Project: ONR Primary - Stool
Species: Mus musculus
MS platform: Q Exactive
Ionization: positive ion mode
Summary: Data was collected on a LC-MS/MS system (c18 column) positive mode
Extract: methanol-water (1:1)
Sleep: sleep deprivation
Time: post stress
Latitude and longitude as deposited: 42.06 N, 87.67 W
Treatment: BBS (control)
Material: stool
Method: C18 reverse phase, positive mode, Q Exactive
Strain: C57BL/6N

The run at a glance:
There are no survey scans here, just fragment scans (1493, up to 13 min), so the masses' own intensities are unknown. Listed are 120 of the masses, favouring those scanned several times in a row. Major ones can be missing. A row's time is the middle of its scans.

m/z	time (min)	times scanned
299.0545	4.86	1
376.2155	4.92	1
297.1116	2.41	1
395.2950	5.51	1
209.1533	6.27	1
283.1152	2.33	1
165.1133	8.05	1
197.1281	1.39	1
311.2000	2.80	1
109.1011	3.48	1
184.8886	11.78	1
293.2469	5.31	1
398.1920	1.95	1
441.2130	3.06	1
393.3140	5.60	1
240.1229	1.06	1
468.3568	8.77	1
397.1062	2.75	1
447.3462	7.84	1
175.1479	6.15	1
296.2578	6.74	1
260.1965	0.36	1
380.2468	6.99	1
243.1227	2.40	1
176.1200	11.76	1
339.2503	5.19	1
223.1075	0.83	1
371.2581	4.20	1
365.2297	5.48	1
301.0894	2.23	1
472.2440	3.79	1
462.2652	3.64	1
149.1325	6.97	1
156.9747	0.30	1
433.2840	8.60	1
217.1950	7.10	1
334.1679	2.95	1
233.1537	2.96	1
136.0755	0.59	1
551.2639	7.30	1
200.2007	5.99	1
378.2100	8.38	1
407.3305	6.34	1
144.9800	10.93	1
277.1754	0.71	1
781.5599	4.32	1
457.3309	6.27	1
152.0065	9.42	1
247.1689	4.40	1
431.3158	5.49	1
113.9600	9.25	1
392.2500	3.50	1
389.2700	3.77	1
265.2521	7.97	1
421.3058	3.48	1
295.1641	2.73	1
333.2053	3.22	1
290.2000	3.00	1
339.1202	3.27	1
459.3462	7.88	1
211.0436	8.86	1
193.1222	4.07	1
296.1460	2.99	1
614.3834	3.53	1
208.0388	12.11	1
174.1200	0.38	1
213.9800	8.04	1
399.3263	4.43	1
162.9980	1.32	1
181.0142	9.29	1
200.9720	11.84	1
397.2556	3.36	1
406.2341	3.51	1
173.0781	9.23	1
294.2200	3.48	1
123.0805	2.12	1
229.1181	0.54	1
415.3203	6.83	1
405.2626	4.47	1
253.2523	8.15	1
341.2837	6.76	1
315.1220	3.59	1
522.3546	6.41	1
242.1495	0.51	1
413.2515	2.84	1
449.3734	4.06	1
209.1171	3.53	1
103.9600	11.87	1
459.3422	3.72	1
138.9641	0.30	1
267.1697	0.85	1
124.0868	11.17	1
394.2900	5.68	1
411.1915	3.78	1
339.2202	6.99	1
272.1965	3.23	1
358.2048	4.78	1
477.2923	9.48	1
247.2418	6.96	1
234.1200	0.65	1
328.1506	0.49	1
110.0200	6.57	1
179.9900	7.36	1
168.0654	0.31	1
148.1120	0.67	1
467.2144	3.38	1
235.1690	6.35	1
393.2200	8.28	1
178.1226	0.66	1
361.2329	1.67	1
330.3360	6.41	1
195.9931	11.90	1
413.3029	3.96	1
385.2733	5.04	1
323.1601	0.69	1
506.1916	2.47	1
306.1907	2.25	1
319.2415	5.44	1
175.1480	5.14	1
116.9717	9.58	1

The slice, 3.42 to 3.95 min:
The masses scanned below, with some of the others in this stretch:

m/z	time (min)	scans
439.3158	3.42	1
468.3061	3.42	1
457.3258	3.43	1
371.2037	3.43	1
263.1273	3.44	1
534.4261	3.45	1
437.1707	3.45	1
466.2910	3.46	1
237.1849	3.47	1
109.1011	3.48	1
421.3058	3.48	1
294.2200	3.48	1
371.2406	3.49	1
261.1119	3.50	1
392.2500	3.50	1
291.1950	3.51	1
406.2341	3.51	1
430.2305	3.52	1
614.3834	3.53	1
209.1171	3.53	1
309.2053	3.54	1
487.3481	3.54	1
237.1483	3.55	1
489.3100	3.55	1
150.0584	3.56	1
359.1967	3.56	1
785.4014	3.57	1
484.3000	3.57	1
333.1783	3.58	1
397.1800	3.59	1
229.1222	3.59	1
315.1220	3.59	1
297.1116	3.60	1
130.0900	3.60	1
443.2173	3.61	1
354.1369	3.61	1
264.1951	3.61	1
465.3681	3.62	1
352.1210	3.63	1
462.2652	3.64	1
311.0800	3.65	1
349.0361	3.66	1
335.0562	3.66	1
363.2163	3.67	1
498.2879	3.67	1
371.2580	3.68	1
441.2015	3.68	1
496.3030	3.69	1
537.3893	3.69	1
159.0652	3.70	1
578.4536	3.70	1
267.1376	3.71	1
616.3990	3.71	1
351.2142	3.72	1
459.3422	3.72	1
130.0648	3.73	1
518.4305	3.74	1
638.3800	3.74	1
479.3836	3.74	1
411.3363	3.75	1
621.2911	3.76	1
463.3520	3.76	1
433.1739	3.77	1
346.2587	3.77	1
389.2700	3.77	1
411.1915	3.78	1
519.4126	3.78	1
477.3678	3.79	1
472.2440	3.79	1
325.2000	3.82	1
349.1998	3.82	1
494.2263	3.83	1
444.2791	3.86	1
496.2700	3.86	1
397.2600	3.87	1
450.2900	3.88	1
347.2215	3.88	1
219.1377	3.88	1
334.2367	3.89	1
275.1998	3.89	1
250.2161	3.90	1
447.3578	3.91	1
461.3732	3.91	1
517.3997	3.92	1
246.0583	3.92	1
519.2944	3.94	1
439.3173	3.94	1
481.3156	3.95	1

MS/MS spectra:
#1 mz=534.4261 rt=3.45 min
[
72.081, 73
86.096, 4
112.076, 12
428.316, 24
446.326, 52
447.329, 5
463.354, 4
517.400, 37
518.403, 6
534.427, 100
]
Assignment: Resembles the [M+H]+ spectrum of a known compound (CC(CCC(=O)NCCCNCCCCN)C1CCC2C3C(O)CC4CC(O)CCC4(C)C3CCC12C, m/z 520.4473); the precursor differs by +O -H2. 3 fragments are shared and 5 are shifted. Ion C31H56N3O4+, neutral C31H55N3O4. Reads as CH2 oxidized to a carbonyl. The formula is firmer than the structure.
Peaks:
- 72.081 C4H10N+
- 112.076 C6H10NO+
- 446.326 C27H44NO4+ loss of C4H12N2
- 517.400 C31H53N2O4+ loss of NH3
- 534.427 C31H56N3O4+ precursor

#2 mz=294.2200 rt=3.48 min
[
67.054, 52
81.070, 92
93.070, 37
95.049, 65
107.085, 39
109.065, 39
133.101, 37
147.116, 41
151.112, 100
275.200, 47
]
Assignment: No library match. No formula scored well. Small ions: 147.116 C11H15+, 133.101 C10H13+, 107.085 C8H11+, 93.070 C7H9+, 81.070 C6H9+, 67.054 C5H7+.

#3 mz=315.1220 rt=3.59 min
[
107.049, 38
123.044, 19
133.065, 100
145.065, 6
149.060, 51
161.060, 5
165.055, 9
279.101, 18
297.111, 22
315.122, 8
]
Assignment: Ion C18H19O5+, likely [M+H]+ of C18H18O5; structure open. Likely class: Furanoid lignans.
Possible structures for C18H18O5 [M+H]+ (probability):
- 5-Hydroxyenterolactone, O=C1OCC(Cc2cccc(O)c2)C1Cc1cc(O)cc(O)c1, p=26%
- 4'-Hydroxyenterolactone, O=C1OCC(Cc2ccc(O)c(O)c2)C1Cc1cccc(O)c1, p=10%
- 4-Hydroxyenterolactone, O=C1OCC(Cc2cccc(O)c2)C1Cc1ccc(O)c(O)c1, p=8%
- 6'-Hydroxyenterolactone, O=C1OCC(Cc2cc(O)ccc2O)C1Cc1cccc(O)c1, p=4%
- 6-Hydroxyenterolactone, O=C1OCC(Cc2cccc(O)c2)C1Cc1cc(O)ccc1O, p=4%
- none of these, p=48%
Peaks:
- 107.049 C7H7O+
- 123.044 C7H7O2+
- 133.065 C9H9O+
- 145.065 C10H9O+
- 149.060 C9H9O2+
- 161.060 C10H9O2+
- 165.055 C9H9O3+
- 279.101 C18H15O3+ loss of 2 H2O
- 297.111 C18H17O4+ loss of H2O
- 315.122 C18H19O5+ precursor

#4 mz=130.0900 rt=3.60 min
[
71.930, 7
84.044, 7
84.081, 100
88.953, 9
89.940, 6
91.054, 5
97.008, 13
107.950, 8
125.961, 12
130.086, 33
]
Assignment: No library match. No formula scored well.

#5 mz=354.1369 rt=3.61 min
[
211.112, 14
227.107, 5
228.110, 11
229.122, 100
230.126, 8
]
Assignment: Tentative composition C17H24NO5S+.
Peaks:
- 211.112 C15H15O+
- 227.107 C15H15O2+
- 229.122 C15H17O2+

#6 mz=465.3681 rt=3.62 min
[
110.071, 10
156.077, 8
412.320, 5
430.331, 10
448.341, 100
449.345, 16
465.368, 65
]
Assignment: Tentative composition C27H49N2O4+. Likely class: Steroids and steroid derivatives.
Peaks:
- 412.320 C27H42NO2+ loss of 2 H2O + NH3
- 430.331 C27H44NO3+ loss of H2O + NH3
- 448.341 C27H46NO4+ loss of NH3
- 465.368 C27H49N2O4+ precursor

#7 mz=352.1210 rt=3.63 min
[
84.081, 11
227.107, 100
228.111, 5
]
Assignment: Tentative composition C17H22NO5S+.
Possible structures for C17H21NO5S [M+H]+ (probability):
- COc1cc(C(C)C)c2cc(C(=O)NCCS(=O)(=O)O)ccc2c1 (in silico), p=13%
- none of these, p=87%
Peaks:
- 84.081 C5H10N+
- 227.107 C15H15O2+

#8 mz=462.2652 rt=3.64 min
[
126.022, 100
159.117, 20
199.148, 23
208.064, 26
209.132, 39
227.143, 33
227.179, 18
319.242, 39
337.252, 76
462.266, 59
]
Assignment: Tentative composition C26H40NO4S+.
Peaks:
- 126.022 C2H8NO3S+
- 159.117 C12H15+
- 199.148 C15H19+
- 208.064 C7H14NO4S+
- 209.132 C16H17+
- 227.143 C16H19O+
- 227.179 C17H23+
- 319.242 C24H31+
- 337.252 C24H33O+
- 462.266 C26H40NO4S+ precursor

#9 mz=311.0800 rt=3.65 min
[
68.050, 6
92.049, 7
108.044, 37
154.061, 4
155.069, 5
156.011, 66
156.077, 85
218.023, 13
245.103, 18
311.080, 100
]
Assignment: C12H14N4O4S, seen as [M+H]+. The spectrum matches Sulfadimethoxine, COc1cc(NS(=O)(=O)c2ccc(N)cc2)nc(OC)n1 (MSI level 2). Could also be Sulfadoxine (COc1ncnc(NS(=O)(=O)c2ccc(N)cc2)c1OC). (Benzene and substituted derivatives).
Peaks:
- 92.049 C6H6N+
- 108.044 C6H6NO+
- 154.061 C6H8N3O2+
- 156.011 C6H6NO2S+
- 156.077 C6H10N3O2+
- 218.023 C6H8N3O4S+ loss of C6H7N
- 245.103 C12H13N4O2+ loss of H2O2S
- 311.080 C12H15N4O4S+ precursor

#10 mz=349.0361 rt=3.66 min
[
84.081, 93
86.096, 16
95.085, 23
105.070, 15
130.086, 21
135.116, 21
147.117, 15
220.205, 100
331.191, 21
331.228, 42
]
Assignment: Comes out with scan 9, and the two masses fit one molecule, C12H14N4O4S, as [M+H]+ there and [M+K]+ here. That would make the ion C12H14KN4O4S+.
Peaks:
- 84.081 C5H10N+
- 95.085 C7H11+
- 105.070 C8H9+
- 130.086 C6H12NO2+

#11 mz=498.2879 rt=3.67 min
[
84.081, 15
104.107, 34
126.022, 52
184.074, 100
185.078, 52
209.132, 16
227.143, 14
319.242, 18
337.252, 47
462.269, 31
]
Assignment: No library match. No formula scored well. Losses from the precursor: 2 H2O to 462.269. Small ions: 104.107 C5H14NO+, 84.081 C5H10N+. Often a marker: 104.107 (choline), 84.081 (lysine or pipecolate immonium); isomers are possible.

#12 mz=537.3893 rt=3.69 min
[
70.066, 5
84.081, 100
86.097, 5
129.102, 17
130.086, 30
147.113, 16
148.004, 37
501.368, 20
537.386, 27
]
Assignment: Ion C30H53N2O6+, likely [M+H]+ of C30H52N2O6; structure open. Likely class: Steroids and steroid derivatives.
Possible structures for C30H52N2O6 [M+H]+ (probability):
- Lys-bMCA, CC(CCC(=O)NC(CCCCN)C(=O)O)C1CCC2C3C(O)C(O)C4CC(O)CCC4(C)C3CCC12C (in silico), p=7%
- Lys-CA, CC(CCC(=O)NC(CCCCN)C(=O)O)C1CCC2C3C(O)CC4CC(O)CCC4(C)C3CC(O)C12C, p=5%
- none of these, p=88%
Peaks:
- 70.066 C4H8N+
- 84.081 C5H10N+
- 86.097 C5H12N+
- 129.102 C6H13N2O+
- 130.086 C6H12NO2+
- 147.113 C6H15N2O2+
- 501.368 C30H49N2O4+ loss of 2 H2O
- 537.386 C30H53N2O6+ precursor

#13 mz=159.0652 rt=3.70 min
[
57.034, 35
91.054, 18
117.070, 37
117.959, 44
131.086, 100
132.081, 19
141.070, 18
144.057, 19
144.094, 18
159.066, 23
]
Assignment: Tentative composition C7H11O4+. A better scan would help confirm this.

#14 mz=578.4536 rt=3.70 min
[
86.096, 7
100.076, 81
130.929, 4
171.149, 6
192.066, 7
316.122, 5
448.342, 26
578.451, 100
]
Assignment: Tentatively CC(=O)NCCCCNCCCNC(=O)CCC(C)C1CCC2C3C(O)C(O)C4CC(O)CCC4(C)C3CCC12C or a related isomer (C33H59N3O5, [M+H]+).
Possible structures for C33H59N3O5 [M+H]+ (probability):
- CC(=O)NCCCCNCCCNC(=O)CCC(C)C1CCC2C3C(O)C(O)C4CC(O)CCC4(C)C3CCC12C, p=31%
- CC(=O)NCCCNCCCCNC(=O)CCC(C)C1CCC2C3C(O)CC4CC(O)CCC4(C)C3CC(O)C12C (in silico), p=4%
- CC(=O)NCCCNCCCCNC(=O)CCC(C)C1CCC2C3C(O)C(O)C4CC(O)CCC4(C)C3CCC12C (in silico), p=3%
- none of these, p=62%
Peaks:
- 86.096 C5H12N+
- 100.076 C5H10NO+
- 171.149 C9H19N2O+
- 192.066 C10H10NO3+
- 448.342 C27H46NO4+
- 578.451 C33H60N3O5+ precursor

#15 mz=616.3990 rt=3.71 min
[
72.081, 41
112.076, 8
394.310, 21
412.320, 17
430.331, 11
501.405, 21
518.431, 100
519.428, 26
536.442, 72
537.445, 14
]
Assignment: Ion C31H58N3O7S+, likely [M+H]+ of C31H57N3O7S; structure open. Likely class: Steroids and steroid derivatives.
Possible structures for C31H57N3O7S [M+H]+ (probability):
- CC(CCC(=O)NCCCCNCCCN)C1CCC2C3C(O)CC4CC(OS(=O)(=O)O)CCC4(C)C3CC(O)C12C (in silico), p=7%
- CC(CCC(=O)NCCCNCCCCN)C1CCC2C3C(O)CC4CC(OS(=O)(=O)O)CCC4(C)C3CC(O)C12C (in silico), p=7%
- none of these, p=86%
Peaks:
- 72.081 C4H10N+
- 112.076 C6H10NO+
- 394.310 C19H44N3O3S+
- 430.331 C27H44NO3+
- 518.431 C31H56N3O3+ loss of H2O4S
- 536.442 C31H58N3O4+ loss of SO3

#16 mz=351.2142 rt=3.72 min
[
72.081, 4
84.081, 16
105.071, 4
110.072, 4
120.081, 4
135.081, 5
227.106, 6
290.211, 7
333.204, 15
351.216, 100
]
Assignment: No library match. Candidate ion formulas, none certain: C16H27N6O3+ 0.09. Losses from the precursor: H2O to 333.204. Small ions: 135.081 C9H11O+, 120.081 C8H10N+, 110.072 C5H8N3+, 84.081 C5H10N+, 72.081 C4H10N+. Often a marker: 120.081 (phenylalanine immonium), 110.072 (histidine immonium), 84.081 (lysine or pipecolate immonium); isomers are possible.

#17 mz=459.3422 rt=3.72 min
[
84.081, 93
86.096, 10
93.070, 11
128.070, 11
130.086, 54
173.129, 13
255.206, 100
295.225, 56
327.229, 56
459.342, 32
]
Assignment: Ion C24H47N2O6+, likely [M+H]+ of C24H46N2O6; structure open. Likely class: Carboxylic acids and derivatives.
Peaks:
- 84.081 C5H10N+
- 86.096 C5H12N+
- 93.070 C7H9+
- 128.070 C6H10NO2+
- 130.086 C6H12NO2+
- 173.129 C8H17N2O2+
- 255.206 C14H27N2O2+
- 295.225 C18H31O3+
- 459.342 C24H47N2O6+ precursor

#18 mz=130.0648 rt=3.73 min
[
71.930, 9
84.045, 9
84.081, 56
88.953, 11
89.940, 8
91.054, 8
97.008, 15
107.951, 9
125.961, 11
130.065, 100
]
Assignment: Tentative composition C9H8N+. A better scan would help confirm this.

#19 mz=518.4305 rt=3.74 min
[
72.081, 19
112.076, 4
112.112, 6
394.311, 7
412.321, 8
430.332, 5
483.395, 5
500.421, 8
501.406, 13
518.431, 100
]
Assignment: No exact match. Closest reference: N-acetyl-cadaverine-CDCA, CC(=O)NCCCCCNC(=O)CCC(C)C1CCC2C3C(O)CC4CC(O)CCC4(C)C3CCC12C ([M+NH4]+ 536.4422), shifted by -18.0106 (-H2O). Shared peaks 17, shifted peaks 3. Ion formula C31H56N3O3+. The formula is firmer than the structure.
Peaks:
- 72.081 C4H10N+
- 112.076 C6H10NO+
- 112.112 C7H14N+
- 430.332 C27H44NO3+ loss of C4H12N2
- 483.395 C31H51N2O2+ loss of H2O + NH3
- 501.406 C31H53N2O3+ loss of NH3
- 518.431 C31H56N3O3+ precursor

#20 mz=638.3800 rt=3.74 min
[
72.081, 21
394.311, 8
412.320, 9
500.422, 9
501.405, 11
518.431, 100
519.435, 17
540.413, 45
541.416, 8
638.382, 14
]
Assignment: Appears at about the same time as scan 15, and the two masses fit one molecule, C31H57N3O7S, as [M+H]+ there and [M+Na]+ here. So this ion is probably C31H57N3NaO7S+.

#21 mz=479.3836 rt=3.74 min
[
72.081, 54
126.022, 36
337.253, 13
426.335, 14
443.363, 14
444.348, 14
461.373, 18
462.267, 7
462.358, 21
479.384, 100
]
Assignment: Ion C28H51N2O4+, likely [M+H]+ of C28H50N2O4; structure open. Likely class: Steroids and steroid derivatives.
Possible structures for C28H50N2O4 [M+H]+ (probability):
- CC(CCC(=O)NCCCCN)C1CCC2C3C(O)C(O)C4CC(O)CCC4(C)C3CCC12C (in silico), p=17%
- Putrescine-CA, CC(CCC(=O)NCCCCN)C1CCC2C3C(O)CC4CC(O)CCC4(C)C3CC(O)C12C, p=4%
- none of these, p=79%
Peaks:
- 72.081 C4H10N+
- 426.335 C28H44NO2+ loss of 2 H2O + NH3
- 443.363 C28H47N2O2+ loss of 2 H2O
- 444.348 C28H46NO3+ loss of H2O + NH3
- 461.373 C28H49N2O3+ loss of H2O
- 462.358 C28H48NO4+ loss of NH3
- 479.384 C28H51N2O4+ precursor

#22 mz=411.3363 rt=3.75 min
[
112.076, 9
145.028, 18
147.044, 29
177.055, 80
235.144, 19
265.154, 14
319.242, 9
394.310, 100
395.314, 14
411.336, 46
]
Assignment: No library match. No formula scored well. Losses from the precursor: NH3 to 394.310. Small ions: 112.076 C6H10NO+.

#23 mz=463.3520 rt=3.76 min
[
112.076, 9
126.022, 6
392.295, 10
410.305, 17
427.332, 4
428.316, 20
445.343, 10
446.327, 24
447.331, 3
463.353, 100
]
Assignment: Ion formula C27H47N2O4+; adduct and structure open. Likely class: Steroids and steroid derivatives.
Possible structures for C27H46N2O4 [M+H]+ (probability):
- CC(CCC(=O)NCCCN)C1CCC2C3C(=O)CC4CC(O)CCC4(C)C3CC(O)C12C (in silico), p=13%
- CC(CCC(=O)NCCCN)C1CCC2C3C(=O)C(O)C4CC(O)CCC4(C)C3CCC12C (in silico), p=3%
- none of these, p=84%
Peaks:
- 112.076 C6H10NO+
- 392.295 C27H38NO+
- 410.305 C27H40NO2+ loss of 2 H2O + NH3
- 427.332 C27H43N2O2+ loss of 2 H2O
- 428.316 C27H42NO3+ loss of H2O + NH3
- 445.343 C27H45N2O3+ loss of H2O
- 446.327 C27H44NO4+ loss of NH3
- 463.353 C27H47N2O4+ precursor

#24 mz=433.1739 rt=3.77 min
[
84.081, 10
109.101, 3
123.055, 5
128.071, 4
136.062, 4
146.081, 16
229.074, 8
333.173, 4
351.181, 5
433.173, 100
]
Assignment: Tentatively COc1cc(C=CC(=O)NCCCCNC(=O)C=Cc2ccc(O)cc2)ccc1O (C23H26N2O5, [M+Na]+). Likely class: Cinnamic acids and derivatives. Another ion of the same compound would help confirm this.
Peaks:
- 84.081 C5H10N+
- 109.101 C8H13+
- 123.055 C6H7N2O+
- 128.071 C6H10NO2+
- 146.081 C6H12NO3+
- 229.074 C14H10N2Na+
- 333.173 C22H23NO2+•
- 351.181 C20H26NNaO3+•
- 433.173 C23H26N2NaO5+ precursor

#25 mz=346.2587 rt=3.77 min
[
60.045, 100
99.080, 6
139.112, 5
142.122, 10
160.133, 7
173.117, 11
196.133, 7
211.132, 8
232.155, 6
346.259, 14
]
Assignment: Tentative composition C18H36NO5+. A better scan would help confirm this.
Peaks:
- 60.045 C2H6NO+
- 99.080 C6H11O+
- 139.112 C9H15O+
- 142.122 C8H16NO+
- 160.133 C8H18NO2+
- 173.117 C9H17O3+
- 232.155 C11H22NO4+
- 346.259 C18H36NO5+ precursor

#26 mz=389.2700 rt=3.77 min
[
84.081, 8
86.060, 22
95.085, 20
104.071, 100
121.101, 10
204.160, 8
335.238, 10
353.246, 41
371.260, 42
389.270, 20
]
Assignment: Tentative composition C24H37O4+. A better scan would help confirm this.

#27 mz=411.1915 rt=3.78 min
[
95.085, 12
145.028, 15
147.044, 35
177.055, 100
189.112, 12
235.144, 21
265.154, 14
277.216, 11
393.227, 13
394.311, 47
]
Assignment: Elutes with scan 24, and the two masses fit one molecule, C23H26N2O5, as [M+Na]+ there and [M+H]+ here. Tentatively COc1cc(C=CC(=O)NCCCCNC(=O)C=Cc2ccc(O)cc2)ccc1O (C23H26N2O5, [M+H]+). Likely class: Cinnamic acids and derivatives.
Possible structures for C23H26N2O5 [M+H]+ (probability):
- COc1cc(C=CC(=O)NCCCCNC(=O)C=Cc2ccc(O)cc2)ccc1O, p=68%
- Coumaroyl feruloylputrescine, COc1cc(C=CC(=O)N(CCCCN)C(=O)C=Cc2ccc(O)cc2)ccc1O, p=4%
- none of these, p=28%
Peaks:
- 95.085 C7H11+
- 145.028 C9H5O2+
- 147.044 C9H7O2+
- 177.055 C10H9O3+
- 189.112 C9H17O4+
- 235.144 C13H19N2O2+
- 265.154 C14H21N2O3+

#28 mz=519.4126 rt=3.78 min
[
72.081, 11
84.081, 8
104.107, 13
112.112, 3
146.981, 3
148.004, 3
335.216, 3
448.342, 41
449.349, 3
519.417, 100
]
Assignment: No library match. No formula scored well. Small ions: 112.112 C7H14N+, 104.107 C5H14NO+, 84.081 C5H10N+, 72.081 C4H10N+. Often a marker: 104.107 (choline), 84.081 (lysine or pipecolate immonium); isomers are possible.

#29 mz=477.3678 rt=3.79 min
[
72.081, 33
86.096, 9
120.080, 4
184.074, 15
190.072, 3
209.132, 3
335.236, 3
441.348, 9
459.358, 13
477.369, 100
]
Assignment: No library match. No formula scored well. Losses from the precursor: H2O to 459.358, 2 H2O to 441.348. Small ions: 120.080 C8H10N+, 86.096 C5H12N+, 72.081 C4H10N+.

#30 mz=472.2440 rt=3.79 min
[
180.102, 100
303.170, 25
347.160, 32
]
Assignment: Tentative composition C25H34N3O6+. Another ion of the same compound would help confirm this.
Peaks:
- 180.102 C10H14NO2+
- 303.170 C17H23N2O3+
- 347.160 C18H23N2O5+

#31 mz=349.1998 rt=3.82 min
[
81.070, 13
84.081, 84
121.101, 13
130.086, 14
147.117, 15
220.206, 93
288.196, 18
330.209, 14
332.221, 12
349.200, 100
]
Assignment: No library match. No formula scored well. Small ions: 147.117 C11H15+, 130.086 C6H12NO2+, 121.101 C9H13+, 84.081 C5H10N+, 81.070 C6H9+. Often a marker: 84.081 (lysine or pipecolate immonium); isomers are possible.

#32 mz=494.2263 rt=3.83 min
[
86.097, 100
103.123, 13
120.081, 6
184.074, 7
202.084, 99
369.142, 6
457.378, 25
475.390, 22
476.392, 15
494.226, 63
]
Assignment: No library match. No formula scored well. Small ions: 120.081 C8H10N+, 103.123 C5H15N2+, 86.097 C5H12N+.

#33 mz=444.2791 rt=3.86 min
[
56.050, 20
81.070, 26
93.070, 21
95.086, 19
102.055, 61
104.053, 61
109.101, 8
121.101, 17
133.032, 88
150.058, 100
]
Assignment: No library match. Candidate ion formulas, none certain: C23H42NO5S+ 0.29. Small ions: 121.101 C9H13+, 109.101 C8H13+, 102.055 C4H8NO2+, 95.086 C7H11+, 93.070 C7H9+, 81.070 C6H9+, 56.050 C3H6N+.

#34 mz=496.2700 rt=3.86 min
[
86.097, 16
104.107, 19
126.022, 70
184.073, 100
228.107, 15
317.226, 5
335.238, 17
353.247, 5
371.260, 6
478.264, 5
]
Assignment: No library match. No formula scored well. Small ions: 104.107 C5H14NO+, 86.097 C5H12N+. Often a marker: 104.107 (choline); isomers are possible.

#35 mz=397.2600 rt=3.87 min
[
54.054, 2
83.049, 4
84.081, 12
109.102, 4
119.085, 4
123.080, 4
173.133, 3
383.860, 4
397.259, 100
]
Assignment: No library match. Candidate ion formulas, none certain: C23H33N4O2+ 0.13. Small ions: 173.133 C13H17+, 119.085 C9H11+, 109.102 C8H13+, 84.081 C5H10N+, 83.049 C5H7O+. Often a marker: 84.081 (lysine or pipecolate immonium); isomers are possible.

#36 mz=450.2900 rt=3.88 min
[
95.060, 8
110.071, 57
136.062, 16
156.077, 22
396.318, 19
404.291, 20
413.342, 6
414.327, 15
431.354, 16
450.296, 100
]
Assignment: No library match. No formula scored well. Small ions: 156.077 C6H10N3O2+, 136.062 C5H6N5+, 110.071 C5H8N3+, 95.060 C5H7N2+. Often a marker: 136.062 (protonated adenine), 110.071 (histidine immonium); isomers are possible.

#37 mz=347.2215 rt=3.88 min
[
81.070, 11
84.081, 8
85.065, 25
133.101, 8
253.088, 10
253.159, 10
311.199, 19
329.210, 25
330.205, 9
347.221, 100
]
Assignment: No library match. No formula scored well. Small ions: 133.101 C10H13+, 85.065 C5H9O+, 84.081 C5H10N+, 81.070 C6H9+. Often a marker: 84.081 (lysine or pipecolate immonium); isomers are possible.

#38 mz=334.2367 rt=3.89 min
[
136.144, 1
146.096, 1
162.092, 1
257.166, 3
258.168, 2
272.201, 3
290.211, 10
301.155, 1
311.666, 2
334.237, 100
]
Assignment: Tentative composition C20H32NO3+. A better scan would help confirm this.
Peaks:
- 146.096 C10H12N+
- 162.092 C10H12NO+
- 272.201 C18H26NO+ loss of C2H6O2
- 290.211 C18H28NO2+ loss of C2H4O
- 334.237 C20H32NO3+ precursor

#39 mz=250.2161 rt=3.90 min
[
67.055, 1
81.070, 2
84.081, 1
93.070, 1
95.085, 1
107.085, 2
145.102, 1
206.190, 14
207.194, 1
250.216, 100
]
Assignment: Ion formula C16H28NO+; adduct and structure open.
Peaks:
- 67.055 C5H7+
- 81.070 C6H9+
- 84.081 C5H10N+
- 93.070 C7H9+
- 95.085 C7H11+
- 107.085 C8H11+
- 206.190 C14H24N+ loss of C2H4O
- 250.216 C16H28NO+ precursor

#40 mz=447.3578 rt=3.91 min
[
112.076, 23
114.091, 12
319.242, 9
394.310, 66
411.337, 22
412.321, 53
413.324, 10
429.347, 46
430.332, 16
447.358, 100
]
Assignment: Tentatively 1,3-diaminopropane-CA, CC(CCC(=O)NCCCN)C1CCC2C3C(O)CC4CC(O)CCC4(C)C3CC(O)C12C (C27H48N2O4, [M+H-H2O]+). Likely class: Steroids and steroid derivatives.
Possible structures (probability):
- 1,3-diaminopropane-CA, CC(CCC(=O)NCCCN)C1CCC2C3C(O)CC4CC(O)CCC4(C)C3CC(O)C12C as [M+H-H2O]+, p=61%
- CC(CCC(=O)NCCCN)C1CCC2C3CCC4CC(=O)CCC4(C)C3CC(O)C12C as [M+H]+ (in silico), p=3%
- none of these, p=36%
Peaks:
- 112.076 C6H10NO+
- 114.091 C6H12NO+
- 319.242 C24H31+
- 394.310 C27H40NO+ loss of 2 H2O + NH3
- 411.337 C27H43N2O+ loss of 2 H2O
- 412.321 C27H42NO2+ loss of H2O + NH3
- 429.347 C27H45N2O2+ loss of H2O
- 430.332 C27H44NO3+ loss of NH3
- 447.358 C27H47N2O3+ precursor

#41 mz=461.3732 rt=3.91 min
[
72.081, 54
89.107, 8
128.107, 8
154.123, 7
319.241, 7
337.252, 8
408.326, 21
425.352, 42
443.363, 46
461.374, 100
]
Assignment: Putrescine-CA, CC(CCC(=O)NCCCCN)C1CCC2C3C(O)CC4CC(O)CCC4(C)C3CC(O)C12C or a close isomer (C28H50N2O4, [M+H-H2O]+). Likely class: Steroids and steroid derivatives.
Possible structures (probability):
- Putrescine-CA, CC(CCC(=O)NCCCCN)C1CCC2C3C(O)CC4CC(O)CCC4(C)C3CC(O)C12C as [M+H-H2O]+, p=41%
- CC(CCC(=O)NCCCCN)C1CCC2C3CCC4CC(=O)CCC4(C)C3CC(O)C12C as [M+H]+ (in silico), p=3%
- none of these, p=56%
Peaks:
- 72.081 C4H10N+
- 89.107 C4H13N2+
- 128.107 C7H14NO+
- 154.123 C9H16NO+
- 408.326 C28H42NO+ loss of 2 H2O + NH3
- 425.352 C28H45N2O+ loss of 2 H2O
- 443.363 C28H47N2O2+ loss of H2O
- 461.374 C28H49N2O3+ precursor

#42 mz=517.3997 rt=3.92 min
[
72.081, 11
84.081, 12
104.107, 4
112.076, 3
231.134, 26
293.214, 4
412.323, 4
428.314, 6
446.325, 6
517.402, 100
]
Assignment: Tentatively CCCCCCCCCCCCCCCC(=O)NC(CN1CCCC1)C(O)c1ccc2c(c1)OCCO2 or a related isomer (C31H52N2O4, [M+H]+).
Peaks:
- 72.081 C4H10N+
- 84.081 C5H10N+
- 104.107 C5H14NO+
- 112.076 C6H10NO+
- 231.134 C10H19N2O4+
- 446.325 C27H44NO4+ loss of C4H9N
- 517.402 C31H53N2O4+ precursor

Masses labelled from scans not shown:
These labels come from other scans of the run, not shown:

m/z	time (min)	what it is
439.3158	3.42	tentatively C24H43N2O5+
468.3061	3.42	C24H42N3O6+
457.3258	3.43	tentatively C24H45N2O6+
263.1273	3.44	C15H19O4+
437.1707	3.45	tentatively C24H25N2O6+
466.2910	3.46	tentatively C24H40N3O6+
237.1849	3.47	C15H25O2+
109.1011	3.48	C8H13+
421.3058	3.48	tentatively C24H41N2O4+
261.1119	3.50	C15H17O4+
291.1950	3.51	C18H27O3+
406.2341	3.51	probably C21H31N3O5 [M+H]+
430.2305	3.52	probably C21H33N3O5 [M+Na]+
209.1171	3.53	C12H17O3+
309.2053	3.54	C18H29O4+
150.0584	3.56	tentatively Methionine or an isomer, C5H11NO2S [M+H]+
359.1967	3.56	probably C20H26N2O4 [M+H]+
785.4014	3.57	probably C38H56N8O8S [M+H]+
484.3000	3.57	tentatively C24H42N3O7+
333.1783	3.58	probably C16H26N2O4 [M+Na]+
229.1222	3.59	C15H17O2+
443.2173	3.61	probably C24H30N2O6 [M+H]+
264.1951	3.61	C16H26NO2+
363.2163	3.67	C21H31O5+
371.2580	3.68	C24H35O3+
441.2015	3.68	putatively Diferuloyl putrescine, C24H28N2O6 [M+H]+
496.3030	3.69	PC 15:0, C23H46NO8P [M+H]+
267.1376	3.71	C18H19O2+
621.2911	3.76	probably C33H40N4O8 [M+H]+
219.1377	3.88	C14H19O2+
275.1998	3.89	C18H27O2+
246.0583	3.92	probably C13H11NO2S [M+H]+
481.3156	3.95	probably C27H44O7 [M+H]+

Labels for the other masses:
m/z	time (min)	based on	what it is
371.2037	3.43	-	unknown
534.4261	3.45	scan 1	probably C31H55N3O4 [M+H]+
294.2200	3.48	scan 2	unknown
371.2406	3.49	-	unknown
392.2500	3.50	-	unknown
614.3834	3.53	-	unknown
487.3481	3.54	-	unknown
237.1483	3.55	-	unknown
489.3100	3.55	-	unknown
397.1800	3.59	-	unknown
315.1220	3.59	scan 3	probably C18H18O5 [M+H]+
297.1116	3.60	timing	probably [M+H-H2O]+ of the molecule that gives 315.1220 (C18H18O5)
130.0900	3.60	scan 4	unknown
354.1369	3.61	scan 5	tentatively C17H24NO5S+
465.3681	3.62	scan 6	tentatively C27H49N2O4+
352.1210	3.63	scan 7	tentatively C17H22NO5S+
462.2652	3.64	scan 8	tentatively C26H40NO4S+
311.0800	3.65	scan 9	putatively Sulfadimethoxine or an isomer, C12H14N4O4S [M+H]+, often an added standard
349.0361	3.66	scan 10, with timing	probably [M+K]+ of the molecule that gives 311.0800 (putatively Sulfadimethoxine or an isomer), often an added standard
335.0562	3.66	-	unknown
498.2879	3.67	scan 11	unknown
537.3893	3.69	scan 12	probably C30H52N2O6 [M+H]+
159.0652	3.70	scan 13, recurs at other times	tentatively C7H11O4+ (perhaps background, or a peak's tail)
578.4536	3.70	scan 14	tentatively CC(=O)NCCCCNCCCNC(=O)CCC(C)C1CCC2C3C(O)C(O)C4CC(O)CCC4(C)C3CCC12C or an isomer, C33H59N3O5 [M+H]+
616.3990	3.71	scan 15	probably C31H57N3O7S [M+H]+
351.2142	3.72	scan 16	unknown
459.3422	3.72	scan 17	probably C24H46N2O6 [M+H]+
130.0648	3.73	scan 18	tentatively C9H8N+
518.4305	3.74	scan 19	C31H56N3O3+
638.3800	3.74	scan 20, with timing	probably [M+Na]+ of the molecule that gives 616.3990 (C31H57N3O7S)
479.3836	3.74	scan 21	probably C28H50N2O4 [M+H]+
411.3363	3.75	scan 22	unknown
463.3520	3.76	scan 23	C27H47N2O4+
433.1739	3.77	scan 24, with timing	probably [M+Na]+ of the molecule that gives 411.1915 (C23H26N2O5)
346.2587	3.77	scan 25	tentatively C18H36NO5+
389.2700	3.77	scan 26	tentatively C24H37O4+
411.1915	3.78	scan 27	tentatively COc1cc(C=CC(=O)NCCCCNC(=O)C=Cc2ccc(O)cc2)ccc1O, C23H26N2O5 [M+H]+
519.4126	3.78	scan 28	unknown
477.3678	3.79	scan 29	unknown
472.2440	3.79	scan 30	tentatively C25H34N3O6+
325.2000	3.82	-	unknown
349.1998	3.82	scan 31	unknown
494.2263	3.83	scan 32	unknown
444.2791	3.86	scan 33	unknown
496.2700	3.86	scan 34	unknown
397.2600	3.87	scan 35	unknown
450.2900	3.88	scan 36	unknown
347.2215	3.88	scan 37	unknown
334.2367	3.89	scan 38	tentatively C20H32NO3+
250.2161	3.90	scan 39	C16H28NO+
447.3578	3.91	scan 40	tentatively 1,3-diaminopropane-CA, C27H48N2O4 [M+H-H2O]+
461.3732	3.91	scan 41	Putrescine-CA or an isomer, C28H50N2O4 [M+H-H2O]+
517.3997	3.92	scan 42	tentatively CCCCCCCCCCCCCCCC(=O)NC(CN1CCCC1)C(O)c1ccc2c(c1)OCCO2 or an isomer, C31H52N2O4 [M+H]+
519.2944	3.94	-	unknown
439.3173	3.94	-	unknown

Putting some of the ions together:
- At 3.59 min, 2 masses probably come from one molecule, C18H18O5: 315.1220 [M+H]+ and 297.1116 [M+H-H2O]+.
- At 3.65 min, 2 masses probably come from one molecule, putatively Sulfadimethoxine or an isomer (C12H14N4O4S), often an added standard: 311.0800 [M+H]+ and 349.0361 [M+K]+.
- At 3.71 min, 2 masses probably come from one molecule, C31H57N3O7S: 616.3990 [M+H]+ and 638.3800 [M+Na]+.
- At 3.78 min, 2 masses probably come from one molecule, tentatively COc1cc(C=CC(=O)NCCCCNC(=O)C=Cc2ccc(O)cc2)ccc1O (C23H26N2O5): 411.1915 [M+H]+ and 433.1739 [M+Na]+.